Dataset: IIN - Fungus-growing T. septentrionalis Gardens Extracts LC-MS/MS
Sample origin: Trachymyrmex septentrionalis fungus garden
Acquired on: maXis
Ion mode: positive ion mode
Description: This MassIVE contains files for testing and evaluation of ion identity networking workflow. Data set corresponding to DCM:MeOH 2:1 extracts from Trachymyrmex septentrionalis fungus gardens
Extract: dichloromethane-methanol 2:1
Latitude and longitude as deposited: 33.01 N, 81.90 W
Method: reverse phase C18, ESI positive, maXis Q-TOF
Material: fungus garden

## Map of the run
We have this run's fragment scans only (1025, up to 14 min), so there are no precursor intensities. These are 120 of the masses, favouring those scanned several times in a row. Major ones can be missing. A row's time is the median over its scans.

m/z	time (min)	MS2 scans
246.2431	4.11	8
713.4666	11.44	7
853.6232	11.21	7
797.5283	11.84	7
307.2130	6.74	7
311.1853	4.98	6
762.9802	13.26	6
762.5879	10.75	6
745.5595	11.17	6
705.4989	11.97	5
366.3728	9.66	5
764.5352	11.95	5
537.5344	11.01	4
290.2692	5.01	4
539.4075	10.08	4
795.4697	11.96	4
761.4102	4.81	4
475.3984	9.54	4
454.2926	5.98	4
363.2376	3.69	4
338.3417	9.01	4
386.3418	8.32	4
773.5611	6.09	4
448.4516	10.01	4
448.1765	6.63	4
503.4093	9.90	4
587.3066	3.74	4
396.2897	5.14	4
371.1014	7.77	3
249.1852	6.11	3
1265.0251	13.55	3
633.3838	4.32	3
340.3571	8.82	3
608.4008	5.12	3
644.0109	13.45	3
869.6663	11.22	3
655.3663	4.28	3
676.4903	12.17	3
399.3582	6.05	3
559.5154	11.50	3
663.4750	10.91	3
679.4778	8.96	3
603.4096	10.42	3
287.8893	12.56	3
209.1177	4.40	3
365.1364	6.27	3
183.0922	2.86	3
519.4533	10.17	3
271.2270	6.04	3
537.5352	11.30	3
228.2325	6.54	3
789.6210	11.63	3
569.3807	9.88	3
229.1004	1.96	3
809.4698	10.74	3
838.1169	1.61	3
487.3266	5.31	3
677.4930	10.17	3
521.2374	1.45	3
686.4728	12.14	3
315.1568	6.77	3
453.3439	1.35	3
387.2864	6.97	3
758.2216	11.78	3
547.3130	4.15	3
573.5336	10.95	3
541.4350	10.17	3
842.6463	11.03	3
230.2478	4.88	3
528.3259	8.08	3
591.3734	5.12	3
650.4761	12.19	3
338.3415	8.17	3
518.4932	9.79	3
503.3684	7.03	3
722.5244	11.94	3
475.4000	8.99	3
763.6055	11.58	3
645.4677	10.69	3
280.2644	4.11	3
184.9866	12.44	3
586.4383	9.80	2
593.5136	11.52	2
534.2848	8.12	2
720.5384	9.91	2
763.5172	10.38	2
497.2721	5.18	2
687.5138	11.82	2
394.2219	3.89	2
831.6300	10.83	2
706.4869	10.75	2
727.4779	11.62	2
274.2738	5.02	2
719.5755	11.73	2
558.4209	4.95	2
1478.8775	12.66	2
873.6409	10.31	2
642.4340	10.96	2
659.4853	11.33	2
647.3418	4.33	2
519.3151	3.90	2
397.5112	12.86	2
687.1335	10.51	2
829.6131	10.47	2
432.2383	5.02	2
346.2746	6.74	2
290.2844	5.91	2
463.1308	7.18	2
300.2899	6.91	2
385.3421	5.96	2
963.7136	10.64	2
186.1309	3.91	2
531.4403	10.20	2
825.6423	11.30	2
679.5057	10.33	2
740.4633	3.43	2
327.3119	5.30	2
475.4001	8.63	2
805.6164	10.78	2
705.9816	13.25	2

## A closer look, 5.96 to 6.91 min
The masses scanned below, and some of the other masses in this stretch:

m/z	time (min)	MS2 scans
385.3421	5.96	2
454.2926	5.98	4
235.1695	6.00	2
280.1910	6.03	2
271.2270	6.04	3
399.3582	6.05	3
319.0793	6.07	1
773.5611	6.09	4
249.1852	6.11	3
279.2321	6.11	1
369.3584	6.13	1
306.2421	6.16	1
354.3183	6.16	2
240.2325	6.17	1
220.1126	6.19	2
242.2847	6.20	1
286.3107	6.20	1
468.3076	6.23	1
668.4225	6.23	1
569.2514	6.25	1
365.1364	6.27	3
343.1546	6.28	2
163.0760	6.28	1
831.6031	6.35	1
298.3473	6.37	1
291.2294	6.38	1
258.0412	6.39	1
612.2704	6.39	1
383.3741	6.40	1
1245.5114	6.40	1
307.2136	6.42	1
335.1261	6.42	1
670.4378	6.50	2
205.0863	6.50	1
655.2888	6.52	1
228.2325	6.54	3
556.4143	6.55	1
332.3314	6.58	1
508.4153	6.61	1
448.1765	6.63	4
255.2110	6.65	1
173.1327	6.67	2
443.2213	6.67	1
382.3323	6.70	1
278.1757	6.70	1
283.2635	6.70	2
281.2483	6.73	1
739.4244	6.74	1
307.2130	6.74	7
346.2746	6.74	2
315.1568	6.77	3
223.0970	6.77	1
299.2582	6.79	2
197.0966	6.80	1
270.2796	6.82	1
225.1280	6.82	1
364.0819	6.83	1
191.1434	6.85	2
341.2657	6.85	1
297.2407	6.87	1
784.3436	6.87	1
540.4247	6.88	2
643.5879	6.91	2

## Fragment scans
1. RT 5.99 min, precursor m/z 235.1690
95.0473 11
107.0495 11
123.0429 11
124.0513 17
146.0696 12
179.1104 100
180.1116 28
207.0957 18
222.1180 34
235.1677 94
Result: Tentative composition C15H23O2+. Much of the strong signal is not assigned to this ion.

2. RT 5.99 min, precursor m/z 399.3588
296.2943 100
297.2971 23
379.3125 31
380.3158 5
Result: [M+H]+ of C23H46N2O3; probably pendecamaine, CCCCCCCCCCCCCCCC(=O)NCCC[N+](C)(C)CC(=O)[O-] or a near isomer. Confidence 0.78. Class: Carboxylic acids and derivatives.
Peaks:
m/z 296.2943 C19H38NO+ loss of C4H9NO2

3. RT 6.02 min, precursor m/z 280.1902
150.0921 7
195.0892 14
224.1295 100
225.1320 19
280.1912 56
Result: C16H26NO3+; most likely C16H25NO3 as [M+H]+. No structure assigned. Confidence 0.96.
Peaks:
m/z 150.0921 C9H12NO+ loss of C7H14O2
m/z 224.1295 C12H18NO3+ loss of C4H8
m/z 280.1912 C16H26NO3+ precursor

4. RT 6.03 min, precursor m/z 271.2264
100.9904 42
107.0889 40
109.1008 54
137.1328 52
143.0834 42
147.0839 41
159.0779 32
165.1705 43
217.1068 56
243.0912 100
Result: Tentative composition C16H31O3+.

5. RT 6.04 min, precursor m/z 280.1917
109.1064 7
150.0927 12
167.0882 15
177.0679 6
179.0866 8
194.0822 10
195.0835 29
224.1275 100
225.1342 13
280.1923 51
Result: C16H26NO3+; most likely C16H25NO3 as [M+H]+. No structure assigned. Confidence 0.88.
Structure candidates for C16H25NO3 [M+H]+, most likely first:
Axomadol, COc1cccc(C2(O)CC(O)CCC2CN(C)C)c1: 0.42
something else: 0.58
Peaks:
m/z 194.0822 C10H12NO3+ loss of C6H14
m/z 224.1275 C12H18NO3+ loss of C4H8
m/z 280.1923 C16H26NO3+ precursor

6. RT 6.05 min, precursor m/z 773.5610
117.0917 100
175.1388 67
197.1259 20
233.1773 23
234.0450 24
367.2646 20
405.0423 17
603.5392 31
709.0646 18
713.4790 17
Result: Fragments with one fitting formula: 117.0917 C6H13O2+. No formula scored well. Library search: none.

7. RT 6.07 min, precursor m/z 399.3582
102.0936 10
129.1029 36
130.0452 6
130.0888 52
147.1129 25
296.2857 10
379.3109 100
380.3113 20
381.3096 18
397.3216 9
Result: Tentative composition C23H47N2O3+. This scan alone may not settle the call. Much of the strong signal is not assigned to this ion.

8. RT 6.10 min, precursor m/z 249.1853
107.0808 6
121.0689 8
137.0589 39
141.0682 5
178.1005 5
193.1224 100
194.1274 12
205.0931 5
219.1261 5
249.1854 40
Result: Tentative composition C16H25O2+. This scan alone may not settle the call. Confidence 0.80.
Peaks:
m/z 137.0589 C8H9O2+ loss of C8H16
m/z 193.1224 C12H17O2+ loss of C4H8
m/z 249.1854 C16H25O2+ precursor

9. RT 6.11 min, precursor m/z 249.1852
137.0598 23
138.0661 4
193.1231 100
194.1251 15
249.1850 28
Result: Tentative composition C16H25O2+. This scan alone may not settle the call. Confidence 0.80.
Peaks:
m/z 137.0598 C8H9O2+ loss of C8H16
m/z 193.1231 C12H17O2+ loss of C4H8
m/z 249.1850 C16H25O2+ precursor

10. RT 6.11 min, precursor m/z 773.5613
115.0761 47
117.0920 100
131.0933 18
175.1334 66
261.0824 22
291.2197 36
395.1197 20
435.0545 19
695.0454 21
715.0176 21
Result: Fragments with one fitting formula: 117.0920 C6H13O2+, 115.0761 C6H11O2+. No formula scored well. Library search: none.

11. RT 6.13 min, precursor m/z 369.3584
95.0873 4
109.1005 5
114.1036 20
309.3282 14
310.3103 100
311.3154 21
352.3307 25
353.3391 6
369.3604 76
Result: C21H45N4O+; most likely C21H44N4O as [M+H]+. No structure assigned. Confidence 0.96. Class: Carboximidic acids and derivatives.
Peaks:
m/z 109.1005 C8H13+
m/z 309.3282 C20H41N2+ loss of CH4N2O
m/z 310.3103 C20H40NO+ loss of CH5N3
m/z 352.3307 C21H42N3O+ loss of NH3
m/z 369.3604 C21H45N4O+ precursor

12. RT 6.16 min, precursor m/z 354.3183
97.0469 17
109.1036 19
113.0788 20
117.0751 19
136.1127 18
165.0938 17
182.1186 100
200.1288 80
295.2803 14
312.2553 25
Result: Fragments with one fitting formula: 136.1127 C9H14N+. No formula scored well. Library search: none.

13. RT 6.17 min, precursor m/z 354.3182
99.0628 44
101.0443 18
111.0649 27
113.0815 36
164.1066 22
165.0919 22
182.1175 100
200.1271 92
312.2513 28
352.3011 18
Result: No formula scored well. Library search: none.

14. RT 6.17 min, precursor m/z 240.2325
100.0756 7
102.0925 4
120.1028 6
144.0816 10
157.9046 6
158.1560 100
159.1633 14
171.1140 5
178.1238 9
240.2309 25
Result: Composition C15H30NO+; not identified further. This scan alone may not settle the call. Much of the strong signal is not assigned to this ion.

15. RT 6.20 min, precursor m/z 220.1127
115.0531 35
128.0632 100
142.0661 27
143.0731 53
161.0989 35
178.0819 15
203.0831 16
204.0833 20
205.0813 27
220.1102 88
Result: [M+H]+ of C16H13N; best candidate, uncertain: N-Phenyl-1-naphthylamine, c1ccc(Nc2cccc3ccccc23)cc1. Confidence 0.56.
Structure candidates for C16H13N [M+H]+, most likely first:
N-Phenyl-1-naphthylamine, c1ccc(Nc2cccc3ccccc23)cc1: 0.56
N-Phenyl-2-naphthylamine, c1ccc(Nc2ccc3ccccc3c2)cc1: 0.35
something else: 0.09
Peaks:
m/z 115.0531 C9H7+ loss of C7H7N
m/z 142.0661 C10H8N+ loss of C6H6
m/z 220.1102 C16H14N+ precursor

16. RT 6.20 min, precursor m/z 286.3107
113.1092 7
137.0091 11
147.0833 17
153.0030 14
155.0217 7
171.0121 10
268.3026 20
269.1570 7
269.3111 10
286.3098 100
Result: Tentative composition C18H40NO+.

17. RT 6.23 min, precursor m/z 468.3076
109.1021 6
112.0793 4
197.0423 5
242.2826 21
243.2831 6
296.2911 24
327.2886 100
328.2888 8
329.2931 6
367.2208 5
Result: Level 3: LPE 17:0 | C22H46NO7P | [M+H]+.
Peaks:
m/z 109.1021 C8H13+
m/z 242.2826 C16H36N+
m/z 327.2886 C20H39O3+ loss of C2H8NO4P

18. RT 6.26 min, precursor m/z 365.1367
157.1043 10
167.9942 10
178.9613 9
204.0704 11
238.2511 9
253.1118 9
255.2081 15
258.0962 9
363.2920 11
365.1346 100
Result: Composition C20H22NaO5+; not identified further. Another ion of the same compound would help confirm this.

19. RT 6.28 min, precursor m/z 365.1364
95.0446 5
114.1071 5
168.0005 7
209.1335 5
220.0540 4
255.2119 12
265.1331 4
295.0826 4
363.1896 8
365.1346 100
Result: Composition C20H22NaO5+; not identified further. Another ion of the same compound would help confirm this.

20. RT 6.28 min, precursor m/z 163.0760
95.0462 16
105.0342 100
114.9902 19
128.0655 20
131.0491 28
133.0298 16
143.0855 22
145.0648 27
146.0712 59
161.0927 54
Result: Composition C10H11O2+; not identified further. May be an in-source fragment. Confidence 1.00.
Peaks:
m/z 105.0342 C7H5O+ loss of C3H6O
m/z 131.0491 C9H7O+ loss of CH4O
m/z 145.0648 C10H9O+ loss of H2O

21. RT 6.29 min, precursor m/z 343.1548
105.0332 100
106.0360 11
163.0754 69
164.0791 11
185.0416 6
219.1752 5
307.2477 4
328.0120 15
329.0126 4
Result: [M+H]+ of C20H22O5; probably Di(propylene glycol) dibenzoate, CC(COCC(C)OC(=O)c1ccccc1)OC(=O)c1ccccc1 or a near isomer. Confidence 0.74. Class: Benzene and substituted derivatives.
Structure candidates for C20H22O5 [M+H]+, most likely first:
Di(propylene glycol) dibenzoate, CC(COCC(C)OC(=O)c1ccccc1)OC(=O)c1ccccc1: 0.43
2-(2-benzoyloxypropoxy)propyl benzoate, CC(COC(=O)c1ccccc1)OCC(C)OC(=O)c1ccccc1: 0.10
3-(3-benzoyloxypropoxy)propyl benzoate, O=C(OCCCOCCCOC(=O)c1ccccc1)c1ccccc1: 0.09
3-(2-benzoyloxypropoxy)propyl benzoate, CC(COCCCOC(=O)c1ccccc1)OC(=O)c1ccccc1: 0.04
something else: 0.34
Peaks:
m/z 105.0332 C7H5O+
m/z 163.0754 C10H11O2+ loss of C10H12O3

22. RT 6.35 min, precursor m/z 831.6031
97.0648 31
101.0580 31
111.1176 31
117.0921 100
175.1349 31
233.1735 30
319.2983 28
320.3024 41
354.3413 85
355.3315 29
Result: Fragments with one fitting formula: 117.0921 C6H13O2+, 111.1176 C8H15+. No formula scored well. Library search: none.

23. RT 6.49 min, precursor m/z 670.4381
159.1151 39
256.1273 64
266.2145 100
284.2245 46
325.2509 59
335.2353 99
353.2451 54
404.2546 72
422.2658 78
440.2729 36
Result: Composition C33H60N5O9+; not identified further. Confidence 1.00. Class: Peptidomimetics.
Peaks:
m/z 256.1273 C11H18N3O4+
m/z 404.2546 C22H34N3O4+
m/z 422.2658 C22H36N3O5+

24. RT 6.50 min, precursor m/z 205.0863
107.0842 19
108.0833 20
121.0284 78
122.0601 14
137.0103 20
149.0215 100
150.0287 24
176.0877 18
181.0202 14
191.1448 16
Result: Composition C12H13O3+; not identified further. This scan alone may not settle the call. Much of the strong signal is not assigned to this ion.

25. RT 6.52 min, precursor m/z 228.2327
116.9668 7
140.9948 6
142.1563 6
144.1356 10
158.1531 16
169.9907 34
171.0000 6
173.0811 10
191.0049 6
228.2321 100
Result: Tentative composition C14H30NO+. This scan alone may not settle the call.

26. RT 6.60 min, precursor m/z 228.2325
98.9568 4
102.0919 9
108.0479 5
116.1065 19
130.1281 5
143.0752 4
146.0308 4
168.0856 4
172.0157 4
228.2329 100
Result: C14H30NO+; most likely C14H29NO as [M+H]+. No structure assigned.

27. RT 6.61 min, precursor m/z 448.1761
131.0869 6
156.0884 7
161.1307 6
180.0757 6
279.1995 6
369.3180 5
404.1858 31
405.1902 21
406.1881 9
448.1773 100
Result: Precursor loses CO2 to 404.1858. No formula scored well. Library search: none.

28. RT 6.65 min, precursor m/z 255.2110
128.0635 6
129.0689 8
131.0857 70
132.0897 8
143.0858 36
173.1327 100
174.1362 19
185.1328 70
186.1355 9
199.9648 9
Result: Composition C19H27+; not identified further. Confidence 0.99.
Structure candidates, most likely first:
18-Norabieta-8,11,13-trien-4-ol, CC(C)c1ccc2c(c1)CCC1C(C)(O)CCCC21C as [M+H-H2O]+: 0.31
CC1=CCCC2(C)c3ccc(C(C)C)cc3CCC12 as [M+H]+ (in silico): 0.06
CC1=CCC2(C)c3ccc(C(C)C)cc3CCC2C1 as [M+H]+: 0.04
something else: 0.59
Peaks:
m/z 129.0689 C10H9+ loss of C9H18
m/z 131.0857 C10H11+ loss of C9H16
m/z 143.0858 C11H11+ loss of C8H16
m/z 173.1327 C13H17+ loss of C6H10
m/z 185.1328 C14H17+ loss of C5H10

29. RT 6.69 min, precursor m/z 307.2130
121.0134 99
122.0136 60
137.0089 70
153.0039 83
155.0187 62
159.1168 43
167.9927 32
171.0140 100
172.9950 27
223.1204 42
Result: Fragments with one fitting formula: 159.1168 C12H15+. No formula scored well. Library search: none.

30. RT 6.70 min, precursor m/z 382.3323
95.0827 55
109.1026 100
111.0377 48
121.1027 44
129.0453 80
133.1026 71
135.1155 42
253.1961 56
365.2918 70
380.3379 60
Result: Tentative composition C23H44NO3+. Much of the strong signal is not assigned to this ion.

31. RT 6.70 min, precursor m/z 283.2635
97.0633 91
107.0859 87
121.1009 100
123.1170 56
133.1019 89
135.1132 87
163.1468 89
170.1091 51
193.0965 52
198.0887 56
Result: Tentative composition C18H35O2+. Much of the strong signal is not assigned to this ion.

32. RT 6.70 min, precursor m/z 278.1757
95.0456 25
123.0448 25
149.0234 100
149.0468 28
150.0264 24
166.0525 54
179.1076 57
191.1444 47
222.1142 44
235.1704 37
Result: C16H24NO3+; most likely C16H23NO3 as [M+H]+. No structure assigned. Confidence 0.73.
Peaks:
m/z 123.0448 C7H7O2+ loss of C9H17NO
m/z 149.0234 C8H5O3+ loss of C8H19N
m/z 179.1076 C11H15O2+ loss of C5H9NO
m/z 191.1444 C13H19O+ loss of C3H5NO2
m/z 235.1704 C15H23O2+ loss of HNCO

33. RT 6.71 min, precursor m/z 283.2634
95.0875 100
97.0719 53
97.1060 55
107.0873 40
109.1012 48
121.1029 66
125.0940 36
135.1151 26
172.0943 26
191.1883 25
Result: Tentative composition C18H35O2+. Much of the strong signal is not assigned to this ion.

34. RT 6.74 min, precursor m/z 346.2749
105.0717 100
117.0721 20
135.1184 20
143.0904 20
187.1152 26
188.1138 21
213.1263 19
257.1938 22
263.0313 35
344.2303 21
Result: Tentative composition C22H36NO2+. This scan alone may not settle the call. Much of the strong signal is not assigned to this ion.

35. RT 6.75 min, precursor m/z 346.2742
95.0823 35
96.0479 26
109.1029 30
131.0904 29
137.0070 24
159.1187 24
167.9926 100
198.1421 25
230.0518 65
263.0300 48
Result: Tentative composition C22H36NO2+. This scan alone may not settle the call. Much of the strong signal is not assigned to this ion.

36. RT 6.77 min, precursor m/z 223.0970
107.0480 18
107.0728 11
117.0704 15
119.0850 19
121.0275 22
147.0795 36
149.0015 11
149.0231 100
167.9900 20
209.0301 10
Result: C12H15O4+; most likely C12H14O4 as [M+H]+. No structure assigned. Confidence 0.90.
Structure candidates for C12H14O4 [M+H]+, most likely first:
Diethyl phthalate, CCOC(=O)c1ccccc1C(=O)OCC: 0.24
something else: 0.76
Peaks:
m/z 107.0480 C7H7O+ loss of C5H8O3
m/z 117.0704 C9H9+ loss of C3H6O4
m/z 119.0850 C9H11+ loss of C3H4O4
m/z 121.0275 C7H5O2+ loss of C5H10O2
m/z 147.0795 C10H11O+ loss of C2H4O3
m/z 149.0231 C8H5O3+ loss of C4H10O

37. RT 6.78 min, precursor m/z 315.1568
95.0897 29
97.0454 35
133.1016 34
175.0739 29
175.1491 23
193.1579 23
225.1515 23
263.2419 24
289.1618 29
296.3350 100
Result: Tentative composition C19H23O4+. The call may need more than this one scan.

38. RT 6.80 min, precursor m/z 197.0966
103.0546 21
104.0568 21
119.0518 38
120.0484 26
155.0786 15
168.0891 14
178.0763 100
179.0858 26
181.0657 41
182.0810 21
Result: C14H13O+; most likely C14H12O as [M+H]+. No structure assigned. Confidence 0.81.
Structure candidates for C14H12O [M+H]+, most likely first:
stilben-4-ol, Oc1ccc(C=Cc2ccccc2)cc1: 0.39
something else: 0.61
Peaks:
m/z 103.0546 C8H7+ loss of C6H6O
m/z 179.0858 C14H11+ loss of H2O
m/z 181.0657 C13H9O+ loss of CH4

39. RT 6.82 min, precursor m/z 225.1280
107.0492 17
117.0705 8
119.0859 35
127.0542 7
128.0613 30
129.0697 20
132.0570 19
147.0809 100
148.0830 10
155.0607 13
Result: Composition C16H17O+; not identified further. Confidence 1.00.
Peaks:
m/z 107.0492 C7H7O+ loss of C9H10
m/z 117.0705 C9H9+ loss of C7H8O
m/z 119.0859 C9H11+ loss of C7H6O
m/z 127.0542 C10H7+ loss of C6H10O
m/z 129.0697 C10H9+ loss of C6H8O
m/z 147.0809 C10H11O+ loss of C6H6

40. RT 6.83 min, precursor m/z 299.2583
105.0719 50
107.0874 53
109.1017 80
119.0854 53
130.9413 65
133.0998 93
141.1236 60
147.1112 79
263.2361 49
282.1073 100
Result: Tentative composition C18H35O3+. Much of the strong signal is not assigned to this ion.

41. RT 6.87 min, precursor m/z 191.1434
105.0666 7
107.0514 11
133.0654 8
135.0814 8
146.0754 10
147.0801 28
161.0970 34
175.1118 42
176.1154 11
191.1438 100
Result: Tentative composition C13H19O+. This scan alone may not settle the call. Confidence 0.81.
Peaks:
m/z 133.0654 C9H9O+ loss of C4H10
m/z 135.0814 C9H11O+ loss of C4H8
m/z 147.0801 C10H11O+ loss of C3H8
m/z 161.0970 C11H13O+ loss of C2H6
m/z 175.1118 C12H15O+ loss of CH4
m/z 191.1438 C13H19O+ precursor

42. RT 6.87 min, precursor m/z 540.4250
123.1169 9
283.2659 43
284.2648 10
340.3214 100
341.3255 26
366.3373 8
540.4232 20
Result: C31H58NO6+; most likely C31H57NO6 as [M+H]+. No structure assigned. Confidence 0.80. Class: Fatty Acyls.
Structure candidates for C31H57NO6 [M+H]+, most likely first:
CCCCCCCCCCCCCCCC(=O)OCCN1C(C)(C)CC(OC(=O)CCC(=O)O)CC1(C)C (in silico): 0.23
something else: 0.77
Peaks:
m/z 123.1169 C9H15+
m/z 340.3214 C21H42NO2+
m/z 366.3373 C23H44NO2+ loss of C8H14O4
m/z 540.4232 C31H58NO6+ precursor

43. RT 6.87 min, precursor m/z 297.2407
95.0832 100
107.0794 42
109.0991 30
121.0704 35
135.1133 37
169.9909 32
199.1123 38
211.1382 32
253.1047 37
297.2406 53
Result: No formula scored well. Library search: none.

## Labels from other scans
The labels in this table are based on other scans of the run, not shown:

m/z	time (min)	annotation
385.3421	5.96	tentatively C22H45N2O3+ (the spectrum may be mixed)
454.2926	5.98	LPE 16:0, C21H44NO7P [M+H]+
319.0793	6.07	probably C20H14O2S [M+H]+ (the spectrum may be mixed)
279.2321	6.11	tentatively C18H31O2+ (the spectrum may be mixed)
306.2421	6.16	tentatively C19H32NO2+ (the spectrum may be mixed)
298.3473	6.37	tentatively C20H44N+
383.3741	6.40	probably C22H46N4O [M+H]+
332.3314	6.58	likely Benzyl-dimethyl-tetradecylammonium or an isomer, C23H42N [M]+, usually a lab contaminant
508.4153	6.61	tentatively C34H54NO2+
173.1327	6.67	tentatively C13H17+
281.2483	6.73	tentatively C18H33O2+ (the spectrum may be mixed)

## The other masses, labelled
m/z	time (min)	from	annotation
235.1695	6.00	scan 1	tentatively C15H23O2+ (the spectrum may be mixed)
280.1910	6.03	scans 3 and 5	probably C16H25NO3 [M+H]+
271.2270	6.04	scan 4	tentatively C16H31O3+
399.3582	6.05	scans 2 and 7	likely pendecamaine or an isomer, C23H46N2O3 [M+H]+, usually a lab contaminant
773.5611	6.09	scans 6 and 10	unknown
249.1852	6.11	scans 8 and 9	tentatively C16H25O2+
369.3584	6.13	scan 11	probably C21H44N4O [M+H]+
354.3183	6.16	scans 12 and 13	unknown
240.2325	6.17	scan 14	probably C15H30NO+ (the spectrum may be mixed)
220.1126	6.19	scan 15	tentatively N-Phenyl-1-naphthylamine, C16H13N [M+H]+, usually a lab contaminant
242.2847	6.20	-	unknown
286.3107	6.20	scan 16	tentatively C18H40NO+
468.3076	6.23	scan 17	LPE 17:0, C22H46NO7P [M+H]+
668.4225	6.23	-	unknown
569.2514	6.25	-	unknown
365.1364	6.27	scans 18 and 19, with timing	probably [M+Na]+ of the molecule that gives 343.1546 (likely Di(propylene glycol) dibenzoate or an isomer), usually a lab contaminant
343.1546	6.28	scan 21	likely Di(propylene glycol) dibenzoate or an isomer, C20H22O5 [M+H]+, usually a lab contaminant
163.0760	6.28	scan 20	C10H11O2+
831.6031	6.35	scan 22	unknown
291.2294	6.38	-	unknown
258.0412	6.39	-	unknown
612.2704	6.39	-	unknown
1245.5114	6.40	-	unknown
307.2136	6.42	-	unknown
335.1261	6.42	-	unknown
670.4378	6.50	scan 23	C33H60N5O9+
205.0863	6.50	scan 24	probably C12H13O3+ (the spectrum may be mixed)
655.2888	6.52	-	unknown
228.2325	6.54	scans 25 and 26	probably C14H29NO [M+H]+
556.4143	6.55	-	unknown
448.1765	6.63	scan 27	unknown
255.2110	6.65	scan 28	C19H27+
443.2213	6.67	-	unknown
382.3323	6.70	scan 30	tentatively C23H44NO3+ (the spectrum may be mixed)
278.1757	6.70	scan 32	probably C16H23NO3 [M+H]+
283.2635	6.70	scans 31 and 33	tentatively C18H35O2+ (the spectrum may be mixed)
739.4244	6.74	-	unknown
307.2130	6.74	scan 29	unknown
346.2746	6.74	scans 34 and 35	tentatively C22H36NO2+ (the spectrum may be mixed)
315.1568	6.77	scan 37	tentatively C19H23O4+
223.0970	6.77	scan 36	probably C12H14O4 [M+H]+
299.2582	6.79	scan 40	tentatively C18H35O3+ (the spectrum may be mixed)
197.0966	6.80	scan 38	probably C14H12O [M+H]+
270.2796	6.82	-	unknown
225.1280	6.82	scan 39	C16H17O+
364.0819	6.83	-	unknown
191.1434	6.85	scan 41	tentatively C13H19O+
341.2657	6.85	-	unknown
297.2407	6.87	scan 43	unknown
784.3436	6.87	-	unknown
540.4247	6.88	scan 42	probably C31H57NO6 [M+H]+
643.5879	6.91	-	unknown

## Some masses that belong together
- At 6.28 min, 2 masses probably come from one molecule, likely Di(propylene glycol) dibenzoate or an isomer (C20H22O5), usually a lab contaminant: 343.1546 [M+H]+ and 365.1364 [M+Na]+.